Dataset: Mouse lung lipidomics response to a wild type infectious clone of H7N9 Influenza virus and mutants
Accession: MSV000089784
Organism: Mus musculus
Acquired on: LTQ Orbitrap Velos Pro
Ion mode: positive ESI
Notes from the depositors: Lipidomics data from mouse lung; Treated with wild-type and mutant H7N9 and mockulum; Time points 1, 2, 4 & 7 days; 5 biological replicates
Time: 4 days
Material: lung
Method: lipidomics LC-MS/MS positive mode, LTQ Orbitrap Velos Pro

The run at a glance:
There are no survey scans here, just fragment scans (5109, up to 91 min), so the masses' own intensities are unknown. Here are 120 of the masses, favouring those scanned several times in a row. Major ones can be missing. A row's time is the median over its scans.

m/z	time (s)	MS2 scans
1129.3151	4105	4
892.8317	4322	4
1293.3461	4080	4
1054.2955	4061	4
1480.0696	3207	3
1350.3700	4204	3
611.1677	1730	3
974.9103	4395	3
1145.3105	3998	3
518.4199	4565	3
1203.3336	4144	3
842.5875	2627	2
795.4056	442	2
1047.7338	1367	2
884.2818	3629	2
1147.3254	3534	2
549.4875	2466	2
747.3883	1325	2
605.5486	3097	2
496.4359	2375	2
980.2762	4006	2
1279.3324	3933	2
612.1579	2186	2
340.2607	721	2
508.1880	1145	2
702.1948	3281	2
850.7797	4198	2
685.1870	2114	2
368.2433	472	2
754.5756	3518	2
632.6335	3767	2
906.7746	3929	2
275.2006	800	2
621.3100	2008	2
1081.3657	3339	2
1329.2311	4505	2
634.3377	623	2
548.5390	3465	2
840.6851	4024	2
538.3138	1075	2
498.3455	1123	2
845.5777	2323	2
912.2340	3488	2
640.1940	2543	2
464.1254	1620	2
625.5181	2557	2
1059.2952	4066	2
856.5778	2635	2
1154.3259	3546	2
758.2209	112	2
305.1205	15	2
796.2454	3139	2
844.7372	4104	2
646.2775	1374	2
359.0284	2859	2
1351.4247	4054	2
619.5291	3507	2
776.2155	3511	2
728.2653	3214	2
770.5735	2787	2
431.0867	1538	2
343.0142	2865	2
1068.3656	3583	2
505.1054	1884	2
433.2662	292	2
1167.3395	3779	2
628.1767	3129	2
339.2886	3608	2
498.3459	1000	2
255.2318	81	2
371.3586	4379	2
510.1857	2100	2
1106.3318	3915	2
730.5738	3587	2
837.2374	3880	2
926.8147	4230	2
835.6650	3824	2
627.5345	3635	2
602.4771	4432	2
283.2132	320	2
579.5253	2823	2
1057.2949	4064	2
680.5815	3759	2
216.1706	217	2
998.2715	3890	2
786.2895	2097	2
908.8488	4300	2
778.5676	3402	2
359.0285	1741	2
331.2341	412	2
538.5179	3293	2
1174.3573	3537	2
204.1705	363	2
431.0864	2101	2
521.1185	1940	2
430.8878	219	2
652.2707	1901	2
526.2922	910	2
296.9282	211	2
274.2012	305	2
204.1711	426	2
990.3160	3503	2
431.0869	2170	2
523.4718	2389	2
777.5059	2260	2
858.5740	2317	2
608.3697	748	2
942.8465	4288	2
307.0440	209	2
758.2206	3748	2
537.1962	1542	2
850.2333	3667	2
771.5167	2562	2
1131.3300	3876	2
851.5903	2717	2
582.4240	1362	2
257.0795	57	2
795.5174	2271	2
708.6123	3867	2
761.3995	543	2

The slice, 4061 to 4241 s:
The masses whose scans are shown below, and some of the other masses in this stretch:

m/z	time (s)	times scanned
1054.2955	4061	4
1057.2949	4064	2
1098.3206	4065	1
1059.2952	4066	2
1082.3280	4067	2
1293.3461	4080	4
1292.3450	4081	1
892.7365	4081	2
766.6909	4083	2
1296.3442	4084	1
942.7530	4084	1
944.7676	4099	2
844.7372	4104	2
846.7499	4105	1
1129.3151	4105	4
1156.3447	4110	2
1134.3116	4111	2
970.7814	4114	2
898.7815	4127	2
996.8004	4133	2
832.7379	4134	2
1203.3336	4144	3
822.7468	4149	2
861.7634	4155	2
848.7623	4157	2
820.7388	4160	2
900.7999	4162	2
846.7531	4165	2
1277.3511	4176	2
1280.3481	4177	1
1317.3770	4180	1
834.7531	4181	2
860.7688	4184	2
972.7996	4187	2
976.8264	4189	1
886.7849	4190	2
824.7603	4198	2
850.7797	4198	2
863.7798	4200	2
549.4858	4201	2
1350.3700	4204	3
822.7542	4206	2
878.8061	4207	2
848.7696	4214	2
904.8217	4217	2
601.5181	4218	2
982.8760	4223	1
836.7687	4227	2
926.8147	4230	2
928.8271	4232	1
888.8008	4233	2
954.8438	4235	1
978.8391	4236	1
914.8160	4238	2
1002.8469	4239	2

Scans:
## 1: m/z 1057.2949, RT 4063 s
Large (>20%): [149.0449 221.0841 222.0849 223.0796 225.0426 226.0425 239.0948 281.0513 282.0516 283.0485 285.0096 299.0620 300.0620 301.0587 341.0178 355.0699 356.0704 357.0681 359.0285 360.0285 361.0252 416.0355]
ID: Fragments with one fitting formula: 149.0449 C5H9O5+.

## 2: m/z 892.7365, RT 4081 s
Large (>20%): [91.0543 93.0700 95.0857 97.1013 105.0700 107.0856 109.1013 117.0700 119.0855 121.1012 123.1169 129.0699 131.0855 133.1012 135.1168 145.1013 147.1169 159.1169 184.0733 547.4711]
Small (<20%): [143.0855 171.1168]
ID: C57H98NO6+; most likely C57H94O6 as [M+NH4]+. No structure assigned. Confidence 0.99. Likely class: Glycerolipids.
Fragment ions:
- 91.0543 = C7H7+
- 93.0700 = C7H9+
- 95.0857 = C7H11+
- 97.1013 = C7H13+
- 105.0700 = C8H9+
- 107.0856 = C8H11+
- 109.1013 = C8H13+
- 117.0700 = C9H9+
- 119.0855 = C9H11+
- 121.1012 = C9H13+
- 123.1169 = C9H15+
- 129.0699 = C10H9+
- 131.0855 = C10H11+
- 133.1012 = C10H13+
- 135.1168 = C10H15+
- 143.0855 = C11H11+
- 145.1013 = C11H13+
- 147.1169 = C11H15+
- 159.1169 = C12H15+
- 171.1168 = C13H15+
- 547.4711 = C35H63O4+

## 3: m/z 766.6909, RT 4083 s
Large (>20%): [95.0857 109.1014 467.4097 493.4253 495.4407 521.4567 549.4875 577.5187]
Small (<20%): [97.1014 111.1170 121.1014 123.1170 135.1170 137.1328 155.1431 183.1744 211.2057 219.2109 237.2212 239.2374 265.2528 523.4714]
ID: [M+NH4]+ of TG 44:1, C47H88O6 (rule-based lipid annotation).
Fragment ions:
- 95.0857 = C7H11+
- 97.1014 = C7H13+
- 109.1014 = C8H13+
- 111.1170 = C8H15+
- 121.1014 = C9H13+
- 123.1170 = C9H15+
- 135.1170 = C10H15+
- 137.1328 = C10H17+
- 155.1431 = C10H19O+
- 183.1744 = C12H23O+
- 211.2057 = C14H27O+
- 237.2212 = C16H29O+
- 239.2374 = C16H31O+
- 265.2528 = C18H33O+
- 467.4097 = C29H55O4+
- 493.4253 = C31H57O4+
- 495.4407 = C31H59O4+
- 521.4567 = C33H61O4+
- 523.4714 = C33H63O4+
- 549.4875 = C35H65O4+
- 577.5187 = C37H69O4+ (C10H23NO2 lost)

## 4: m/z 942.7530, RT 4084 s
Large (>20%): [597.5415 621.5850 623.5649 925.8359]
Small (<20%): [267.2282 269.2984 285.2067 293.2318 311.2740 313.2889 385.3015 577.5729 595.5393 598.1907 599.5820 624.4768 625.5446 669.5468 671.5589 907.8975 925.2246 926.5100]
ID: Best ion formula, uncertain: C61H100NO6+. Confidence 0.80. Likely class: Glycerolipids.
Fragment ions:
- 293.2318 = C15H33O5+
- 311.2740 = C23H35+
- 313.2889 = C23H37+
- 597.5415 = C44H69+
- 621.5850 = C43H75NO+•
- 623.5649 = C42H73NO2+•
- 669.5468 = C43H73O5+
- 671.5589 = C43H75O5+

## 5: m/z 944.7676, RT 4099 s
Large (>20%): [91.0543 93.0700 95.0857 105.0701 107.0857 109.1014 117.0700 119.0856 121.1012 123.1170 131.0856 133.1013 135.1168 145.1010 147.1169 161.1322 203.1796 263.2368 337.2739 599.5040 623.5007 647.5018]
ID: triacylglycerol; TG 58:10; C61H98O6; [M+NH4]+.
Fragment ions:
- 91.0543 = C7H7+
- 93.0700 = C7H9+
- 95.0857 = C7H11+
- 105.0701 = C8H9+
- 107.0857 = C8H11+
- 109.1014 = C8H13+
- 117.0700 = C9H9+
- 119.0856 = C9H11+
- 121.1012 = C9H13+
- 123.1170 = C9H15+
- 131.0856 = C10H11+
- 133.1013 = C10H13+
- 135.1168 = C10H15+
- 145.1010 = C11H13+
- 147.1169 = C11H15+
- 161.1322 = C12H17+
- 203.1796 = C15H23+
- 263.2368 = C18H31O+
- 337.2739 = C21H37O3+
- 599.5040 = C39H67O4+
- 647.5018 = C43H67O4+

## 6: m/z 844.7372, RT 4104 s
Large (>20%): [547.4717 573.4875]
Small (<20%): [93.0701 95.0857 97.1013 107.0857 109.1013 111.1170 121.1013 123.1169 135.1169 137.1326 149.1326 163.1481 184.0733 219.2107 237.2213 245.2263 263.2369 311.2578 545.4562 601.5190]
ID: [M+NH4]+ of TG 50:4, C53H94O6 (rule-based lipid annotation). Only the total of carbons and double bonds is known.
Fragment ions:
- 93.0701 = C7H9+
- 95.0857 = C7H11+
- 97.1013 = C7H13+
- 107.0857 = C8H11+
- 109.1013 = C8H13+
- 111.1170 = C8H15+
- 121.1013 = C9H13+
- 123.1169 = C9H15+
- 135.1169 = C10H15+
- 137.1326 = C10H17+
- 149.1326 = C11H17+
- 219.2107 = C16H27+
- 237.2213 = C16H29O+
- 263.2369 = C18H31O+
- 311.2578 = C19H35O3+
- 545.4562 = C35H61O4+
- 547.4717 = C35H63O4+
- 573.4875 = C37H65O4+
- 601.5190 = C39H69O4+

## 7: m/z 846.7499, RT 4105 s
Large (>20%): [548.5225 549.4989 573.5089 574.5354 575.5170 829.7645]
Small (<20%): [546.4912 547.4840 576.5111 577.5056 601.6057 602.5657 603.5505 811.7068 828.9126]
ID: The ion is C53H100NO6+. This scan alone may not settle the call.

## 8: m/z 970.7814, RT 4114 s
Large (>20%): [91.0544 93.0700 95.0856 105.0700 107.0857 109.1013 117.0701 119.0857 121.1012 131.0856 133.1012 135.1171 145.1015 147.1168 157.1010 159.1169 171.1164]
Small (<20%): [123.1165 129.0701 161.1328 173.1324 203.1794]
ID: Best ion formula, uncertain: C63H104NO6+.
Fragment ions:
- 91.0544 = C7H7+
- 93.0700 = C7H9+
- 95.0856 = C7H11+
- 105.0700 = C8H9+
- 107.0857 = C8H11+
- 109.1013 = C8H13+
- 117.0701 = C9H9+
- 119.0857 = C9H11+
- 121.1012 = C9H13+
- 123.1165 = C9H15+
- 129.0701 = C10H9+
- 131.0856 = C10H11+
- 133.1012 = C10H13+
- 135.1171 = C10H15+
- 145.1015 = C11H13+
- 147.1168 = C11H15+
- 157.1010 = C12H13+
- 159.1169 = C12H15+
- 161.1328 = C12H17+
- 171.1164 = C13H15+
- 173.1324 = C13H17+
- 203.1794 = C15H23+

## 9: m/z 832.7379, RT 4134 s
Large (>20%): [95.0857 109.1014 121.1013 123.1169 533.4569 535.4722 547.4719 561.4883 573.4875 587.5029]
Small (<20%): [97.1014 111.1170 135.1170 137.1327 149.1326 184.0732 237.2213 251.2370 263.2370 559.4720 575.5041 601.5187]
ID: Level 3: TG 49:3 | C52H94O6 | [M+NH4]+.
Fragment ions:
- 95.0857 = C7H11+
- 97.1014 = C7H13+
- 109.1014 = C8H13+
- 111.1170 = C8H15+
- 121.1013 = C9H13+
- 123.1169 = C9H15+
- 135.1170 = C10H15+
- 137.1327 = C10H17+
- 149.1326 = C11H17+
- 237.2213 = C16H29O+
- 251.2370 = C17H31O+
- 263.2370 = C18H31O+
- 533.4569 = C34H61O4+
- 535.4722 = C34H63O4+
- 547.4719 = C35H63O4+
- 559.4720 = C36H63O4+
- 561.4883 = C36H65O4+
- 573.4875 = C37H65O4+
- 575.5041 = C37H67O4+
- 587.5029 = C38H67O4+
- 601.5187 = C39H69O4+

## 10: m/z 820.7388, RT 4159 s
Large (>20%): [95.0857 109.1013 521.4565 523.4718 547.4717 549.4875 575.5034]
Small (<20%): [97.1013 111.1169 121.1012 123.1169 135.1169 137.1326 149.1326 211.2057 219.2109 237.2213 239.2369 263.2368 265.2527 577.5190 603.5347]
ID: [M+NH4]+ of TG 48:2, C51H94O6 (rule-based lipid annotation). Sum composition; the individual chains are not resolved.
Fragment ions:
- 95.0857 = C7H11+
- 97.1013 = C7H13+
- 109.1013 = C8H13+
- 111.1169 = C8H15+
- 121.1012 = C9H13+
- 123.1169 = C9H15+
- 135.1169 = C10H15+
- 137.1326 = C10H17+
- 149.1326 = C11H17+
- 211.2057 = C14H27O+
- 219.2109 = C16H27+
- 237.2213 = C16H29O+
- 239.2369 = C16H31O+
- 263.2368 = C18H31O+
- 265.2527 = C18H33O+
- 521.4565 = C33H61O4+
- 523.4718 = C33H63O4+
- 547.4717 = C35H63O4+
- 549.4875 = C35H65O4+
- 575.5034 = C37H67O4+
- 577.5190 = C37H69O4+
- 603.5347 = C39H71O4+

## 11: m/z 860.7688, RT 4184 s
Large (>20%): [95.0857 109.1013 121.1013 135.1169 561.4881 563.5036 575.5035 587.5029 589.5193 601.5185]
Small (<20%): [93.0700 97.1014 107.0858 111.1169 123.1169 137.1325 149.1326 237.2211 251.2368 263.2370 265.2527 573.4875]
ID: Lipid: TG 51:3 (C54H98O6, [M+NH4]+).
Fragment ions:
- 93.0700 = C7H9+
- 95.0857 = C7H11+
- 97.1014 = C7H13+
- 107.0858 = C8H11+
- 109.1013 = C8H13+
- 111.1169 = C8H15+
- 121.1013 = C9H13+
- 123.1169 = C9H15+
- 135.1169 = C10H15+
- 137.1325 = C10H17+
- 149.1326 = C11H17+
- 237.2211 = C16H29O+
- 251.2368 = C17H31O+
- 263.2370 = C18H31O+
- 265.2527 = C18H33O+
- 561.4881 = C36H65O4+
- 563.5036 = C36H67O4+
- 573.4875 = C37H65O4+
- 575.5035 = C37H67O4+
- 587.5029 = C38H67O4+
- 589.5193 = C38H69O4+
- 601.5185 = C39H69O4+

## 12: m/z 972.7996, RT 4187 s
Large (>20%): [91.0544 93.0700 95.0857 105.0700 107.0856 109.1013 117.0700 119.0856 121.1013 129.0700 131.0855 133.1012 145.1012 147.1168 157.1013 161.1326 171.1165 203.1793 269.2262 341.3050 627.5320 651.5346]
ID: triacylglycerol; TG 60:10; C63H102O6; [M+NH4]+.
Fragment ions:
- 91.0544 = C7H7+
- 93.0700 = C7H9+
- 95.0857 = C7H11+
- 105.0700 = C8H9+
- 107.0856 = C8H11+
- 109.1013 = C8H13+
- 117.0700 = C9H9+
- 119.0856 = C9H11+
- 121.1013 = C9H13+
- 129.0700 = C10H9+
- 131.0855 = C10H11+
- 133.1012 = C10H13+
- 145.1012 = C11H13+
- 147.1168 = C11H15+
- 157.1013 = C12H13+
- 161.1326 = C12H17+
- 171.1165 = C13H15+
- 203.1793 = C15H23+
- 269.2262 = C20H29+
- 341.3050 = C21H41O3+
- 651.5346 = C43H71O4+

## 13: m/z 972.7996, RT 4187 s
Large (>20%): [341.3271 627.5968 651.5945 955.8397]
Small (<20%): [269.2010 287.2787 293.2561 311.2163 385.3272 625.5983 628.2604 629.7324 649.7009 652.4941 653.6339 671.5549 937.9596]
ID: Best ion formula, uncertain: C63H106NO6+. Confidence 0.71.
Fragment ions:
- 627.5968 = C42H77NO2+•
- 651.5945 = C41H79O5+

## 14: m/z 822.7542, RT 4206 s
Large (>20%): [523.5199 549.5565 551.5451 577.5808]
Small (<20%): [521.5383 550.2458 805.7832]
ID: Best ion formula, uncertain: C51H100NO6+. This scan alone may not settle the call.

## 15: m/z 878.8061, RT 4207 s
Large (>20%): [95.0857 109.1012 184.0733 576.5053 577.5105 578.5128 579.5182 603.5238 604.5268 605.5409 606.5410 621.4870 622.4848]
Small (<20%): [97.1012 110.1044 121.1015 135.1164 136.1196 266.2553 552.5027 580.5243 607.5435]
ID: Fragments with one fitting formula: 135.1164 C10H15+, 121.1015 C9H13+, 109.1012 C8H13+, 97.1012 C7H13+, 95.0857 C7H11+.

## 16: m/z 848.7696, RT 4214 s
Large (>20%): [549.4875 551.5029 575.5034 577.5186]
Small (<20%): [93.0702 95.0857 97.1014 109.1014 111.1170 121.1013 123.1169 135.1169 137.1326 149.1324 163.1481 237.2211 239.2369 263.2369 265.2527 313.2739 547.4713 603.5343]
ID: triacylglycerol; TG 50:2; C53H98O6; [M+NH4]+.
Fragment ions:
- 95.0857 = C7H11+
- 97.1014 = C7H13+
- 109.1014 = C8H13+
- 121.1013 = C9H13+
- 123.1169 = C9H15+
- 135.1169 = C10H15+
- 137.1326 = C10H17+
- 237.2211 = C16H29O+
- 239.2369 = C16H31O+
- 263.2369 = C18H31O+
- 265.2527 = C18H33O+
- 313.2739 = C19H37O3+
- 549.4875 = C35H65O4+
- 551.5029 = C35H67O4+
- 575.5034 = C37H67O4+
- 577.5186 = C37H69O4+
- 603.5343 = C39H71O4+

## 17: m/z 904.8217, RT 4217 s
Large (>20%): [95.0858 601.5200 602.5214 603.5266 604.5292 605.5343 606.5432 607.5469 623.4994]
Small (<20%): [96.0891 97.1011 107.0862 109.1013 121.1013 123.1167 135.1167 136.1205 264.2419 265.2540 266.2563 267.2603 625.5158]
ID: Fragments with one fitting formula: 135.1167 C10H15+, 123.1167 C9H15+, 121.1013 C9H13+, 109.1013 C8H13+, 107.0862 C8H11+, 97.1011 C7H13+, 95.0858 C7H11+.

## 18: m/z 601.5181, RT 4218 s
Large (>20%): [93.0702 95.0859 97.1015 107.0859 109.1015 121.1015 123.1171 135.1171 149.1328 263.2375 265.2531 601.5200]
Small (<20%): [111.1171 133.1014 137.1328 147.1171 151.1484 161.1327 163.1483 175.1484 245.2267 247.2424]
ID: Best ion formula, uncertain: C39H69O4+. Confidence 0.85.
Fragment ions:
- 93.0702 = C7H9+
- 95.0859 = C7H11+
- 97.1015 = C7H13+
- 107.0859 = C8H11+
- 109.1015 = C8H13+
- 111.1171 = C8H15+
- 121.1015 = C9H13+
- 123.1171 = C9H15+
- 133.1014 = C10H13+
- 135.1171 = C10H15+
- 137.1328 = C10H17+
- 147.1171 = C11H15+
- 149.1328 = C11H17+
- 151.1484 = C11H19+
- 161.1327 = C12H17+
- 163.1483 = C12H19+
- 175.1484 = C13H19+
- 245.2267 = C18H29+
- 247.2424 = C18H31+
- 263.2375 = C18H31O+
- 265.2531 = C18H33O+
- 601.5200 = precursor

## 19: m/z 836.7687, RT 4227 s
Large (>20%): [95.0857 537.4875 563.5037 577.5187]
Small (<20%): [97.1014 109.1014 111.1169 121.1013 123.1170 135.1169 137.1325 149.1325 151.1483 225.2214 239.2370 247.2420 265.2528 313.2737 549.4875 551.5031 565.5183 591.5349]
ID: Level 3: TG 49:1 | C52H98O6 | [M+NH4]+.
Fragment ions:
- 95.0857 = C7H11+
- 97.1014 = C7H13+
- 109.1014 = C8H13+
- 111.1169 = C8H15+
- 121.1013 = C9H13+
- 123.1170 = C9H15+
- 135.1169 = C10H15+
- 137.1325 = C10H17+
- 225.2214 = C15H29O+
- 239.2370 = C16H31O+
- 265.2528 = C18H33O+
- 537.4875 = C34H65O4+
- 549.4875 = C35H65O4+
- 551.5031 = C35H67O4+
- 563.5037 = C36H67O4+
- 565.5183 = C36H69O4+
- 577.5187 = C37H69O4+
- 591.5349 = C38H71O4+

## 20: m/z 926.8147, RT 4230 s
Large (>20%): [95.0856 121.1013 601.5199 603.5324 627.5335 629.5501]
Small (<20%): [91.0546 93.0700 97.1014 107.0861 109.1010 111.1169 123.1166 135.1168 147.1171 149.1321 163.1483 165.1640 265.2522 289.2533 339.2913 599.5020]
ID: [M+NH4]+ of TG 56:5, C59H104O6 (rule-based lipid annotation).
Fragment ions:
- 91.0546 = C7H7+
- 93.0700 = C7H9+
- 95.0856 = C7H11+
- 97.1014 = C7H13+
- 107.0861 = C8H11+
- 109.1010 = C8H13+
- 111.1169 = C8H15+
- 121.1013 = C9H13+
- 123.1166 = C9H15+
- 135.1168 = C10H15+
- 147.1171 = C11H15+
- 149.1321 = C11H17+
- 163.1483 = C12H19+
- 165.1640 = C12H21+
- 265.2522 = C18H33O+
- 289.2533 = C20H33O+
- 339.2913 = C24H37N+•
- 599.5020 = C39H67O4+
- 601.5199 = C39H69O4+
- 627.5335 = C41H71O4+
- 629.5501 = C41H73O4+

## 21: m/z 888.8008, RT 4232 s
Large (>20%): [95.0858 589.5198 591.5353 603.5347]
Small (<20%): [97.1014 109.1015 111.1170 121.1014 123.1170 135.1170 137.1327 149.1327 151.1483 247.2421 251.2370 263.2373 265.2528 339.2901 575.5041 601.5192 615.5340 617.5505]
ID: Lipid: TG 53:3 (C56H102O6, [M+NH4]+). Sum composition; the individual chains are not resolved.
Fragment ions:
- 95.0858 = C7H11+
- 97.1014 = C7H13+
- 109.1015 = C8H13+
- 111.1170 = C8H15+
- 121.1014 = C9H13+
- 123.1170 = C9H15+
- 135.1170 = C10H15+
- 137.1327 = C10H17+
- 149.1327 = C11H17+
- 247.2421 = C18H31+
- 251.2370 = C17H31O+
- 263.2373 = C18H31O+
- 265.2528 = C18H33O+
- 339.2901 = C21H39O3+
- 575.5041 = C37H67O4+
- 589.5198 = C38H69O4+
- 591.5353 = C38H71O4+
- 601.5192 = C39H69O4+
- 603.5347 = C39H71O4+
- 615.5340 = C40H71O4+
- 617.5505 = C40H73O4+

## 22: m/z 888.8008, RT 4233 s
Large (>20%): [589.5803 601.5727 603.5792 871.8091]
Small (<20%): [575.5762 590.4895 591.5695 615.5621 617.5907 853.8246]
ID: Best ion formula, uncertain: C56H106NO6+. Confidence 0.68.
Fragment ions:
- 575.5762 = C39H75O2+
- 591.5695 = C39H75O3+

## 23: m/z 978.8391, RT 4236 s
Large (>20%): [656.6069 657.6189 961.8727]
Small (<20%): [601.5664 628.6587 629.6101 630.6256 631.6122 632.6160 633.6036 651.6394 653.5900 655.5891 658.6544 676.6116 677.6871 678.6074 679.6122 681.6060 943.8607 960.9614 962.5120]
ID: Best ion formula, uncertain: C63H110NO6+. What was isolated is the M+2 isotope of that ion.

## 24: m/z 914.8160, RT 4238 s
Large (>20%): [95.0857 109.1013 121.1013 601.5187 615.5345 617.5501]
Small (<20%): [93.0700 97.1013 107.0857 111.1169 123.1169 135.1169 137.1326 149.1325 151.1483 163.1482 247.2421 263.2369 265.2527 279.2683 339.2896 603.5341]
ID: Lipid: TG 55:4 (C58H104O6, [M+NH4]+).
Fragment ions:
- 93.0700 = C7H9+
- 95.0857 = C7H11+
- 97.1013 = C7H13+
- 107.0857 = C8H11+
- 109.1013 = C8H13+
- 111.1169 = C8H15+
- 121.1013 = C9H13+
- 123.1169 = C9H15+
- 135.1169 = C10H15+
- 137.1326 = C10H17+
- 149.1325 = C11H17+
- 151.1483 = C11H19+
- 163.1482 = C12H19+
- 247.2421 = C18H31+
- 263.2369 = C18H31O+
- 265.2527 = C18H33O+
- 279.2683 = C19H35O+
- 339.2896 = C21H39O3+
- 601.5187 = C39H69O4+
- 603.5341 = C39H71O4+
- 615.5345 = C40H71O4+
- 617.5501 = C40H73O4+

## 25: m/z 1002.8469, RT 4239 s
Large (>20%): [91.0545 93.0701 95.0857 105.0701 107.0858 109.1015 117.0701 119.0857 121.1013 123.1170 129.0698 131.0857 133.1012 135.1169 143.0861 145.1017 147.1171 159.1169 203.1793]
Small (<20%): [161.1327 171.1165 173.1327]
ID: C65H112NO6+; most likely C65H108O6 as [M+NH4]+. No structure assigned. Confidence 0.97. Likely class: Glycerolipids.
Fragment ions:
- 91.0545 = C7H7+
- 93.0701 = C7H9+
- 95.0857 = C7H11+
- 105.0701 = C8H9+
- 107.0858 = C8H11+
- 109.1015 = C8H13+
- 117.0701 = C9H9+
- 119.0857 = C9H11+
- 121.1013 = C9H13+
- 123.1170 = C9H15+
- 129.0698 = C10H9+
- 131.0857 = C10H11+
- 133.1012 = C10H13+
- 135.1169 = C10H15+
- 143.0861 = C11H11+
- 145.1017 = C11H13+
- 147.1171 = C11H15+
- 159.1169 = C12H15+
- 161.1327 = C12H17+
- 171.1165 = C13H15+
- 173.1327 = C13H17+
- 203.1793 = C15H23+

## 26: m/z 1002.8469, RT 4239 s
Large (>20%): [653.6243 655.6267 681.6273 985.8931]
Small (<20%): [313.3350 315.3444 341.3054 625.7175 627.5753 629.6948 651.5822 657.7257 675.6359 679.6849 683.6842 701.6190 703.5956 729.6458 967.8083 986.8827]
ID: Best ion formula, uncertain: C65H112NO6+.

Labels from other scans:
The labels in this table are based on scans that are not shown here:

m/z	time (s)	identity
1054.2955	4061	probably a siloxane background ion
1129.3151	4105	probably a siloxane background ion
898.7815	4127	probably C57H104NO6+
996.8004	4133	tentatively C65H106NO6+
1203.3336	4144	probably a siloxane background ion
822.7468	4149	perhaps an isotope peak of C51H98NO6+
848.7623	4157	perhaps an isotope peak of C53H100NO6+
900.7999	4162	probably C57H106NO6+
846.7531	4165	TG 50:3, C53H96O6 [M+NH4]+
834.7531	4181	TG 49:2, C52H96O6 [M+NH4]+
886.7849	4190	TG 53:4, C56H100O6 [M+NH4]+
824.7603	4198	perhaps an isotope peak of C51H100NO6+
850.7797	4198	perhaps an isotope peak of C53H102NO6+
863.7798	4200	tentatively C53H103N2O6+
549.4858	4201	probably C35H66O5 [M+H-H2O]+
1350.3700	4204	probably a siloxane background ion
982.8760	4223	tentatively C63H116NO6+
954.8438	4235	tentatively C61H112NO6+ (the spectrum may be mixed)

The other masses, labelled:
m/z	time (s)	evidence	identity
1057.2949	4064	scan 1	no label
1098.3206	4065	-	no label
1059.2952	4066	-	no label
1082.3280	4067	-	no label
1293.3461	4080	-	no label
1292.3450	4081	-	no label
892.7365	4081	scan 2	probably C57H94O6 [M+NH4]+
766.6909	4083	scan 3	TG 44:1, C47H88O6 [M+NH4]+
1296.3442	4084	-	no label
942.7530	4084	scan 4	tentatively C61H100NO6+
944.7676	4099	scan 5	TG 58:10, C61H98O6 [M+NH4]+
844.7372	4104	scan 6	TG 50:4, C53H94O6 [M+NH4]+
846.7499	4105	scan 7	probably C53H100NO6+
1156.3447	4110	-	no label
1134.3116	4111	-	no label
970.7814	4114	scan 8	tentatively C63H104NO6+
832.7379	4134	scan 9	TG 49:3, C52H94O6 [M+NH4]+
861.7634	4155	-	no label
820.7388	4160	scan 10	TG 48:2, C51H94O6 [M+NH4]+
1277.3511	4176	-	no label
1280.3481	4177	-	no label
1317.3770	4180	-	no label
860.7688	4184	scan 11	TG 51:3, C54H98O6 [M+NH4]+
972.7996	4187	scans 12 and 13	TG 60:10, C63H102O6 [M+NH4]+
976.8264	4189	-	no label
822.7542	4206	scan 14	tentatively C51H100NO6+
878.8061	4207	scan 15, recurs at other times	no label (perhaps background, or a peak's tail)
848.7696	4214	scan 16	TG 50:2, C53H98O6 [M+NH4]+
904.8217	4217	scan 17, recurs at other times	no label (perhaps background, or a peak's tail)
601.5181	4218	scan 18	tentatively C39H69O4+
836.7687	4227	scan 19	TG 49:1, C52H98O6 [M+NH4]+
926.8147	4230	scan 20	TG 56:5, C59H104O6 [M+NH4]+
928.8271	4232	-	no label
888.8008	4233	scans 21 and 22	TG 53:3, C56H102O6 [M+NH4]+
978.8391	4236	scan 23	perhaps an isotope peak of C63H110NO6+
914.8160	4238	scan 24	TG 55:4, C58H104O6 [M+NH4]+
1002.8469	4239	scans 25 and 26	probably C65H108O6 [M+NH4]+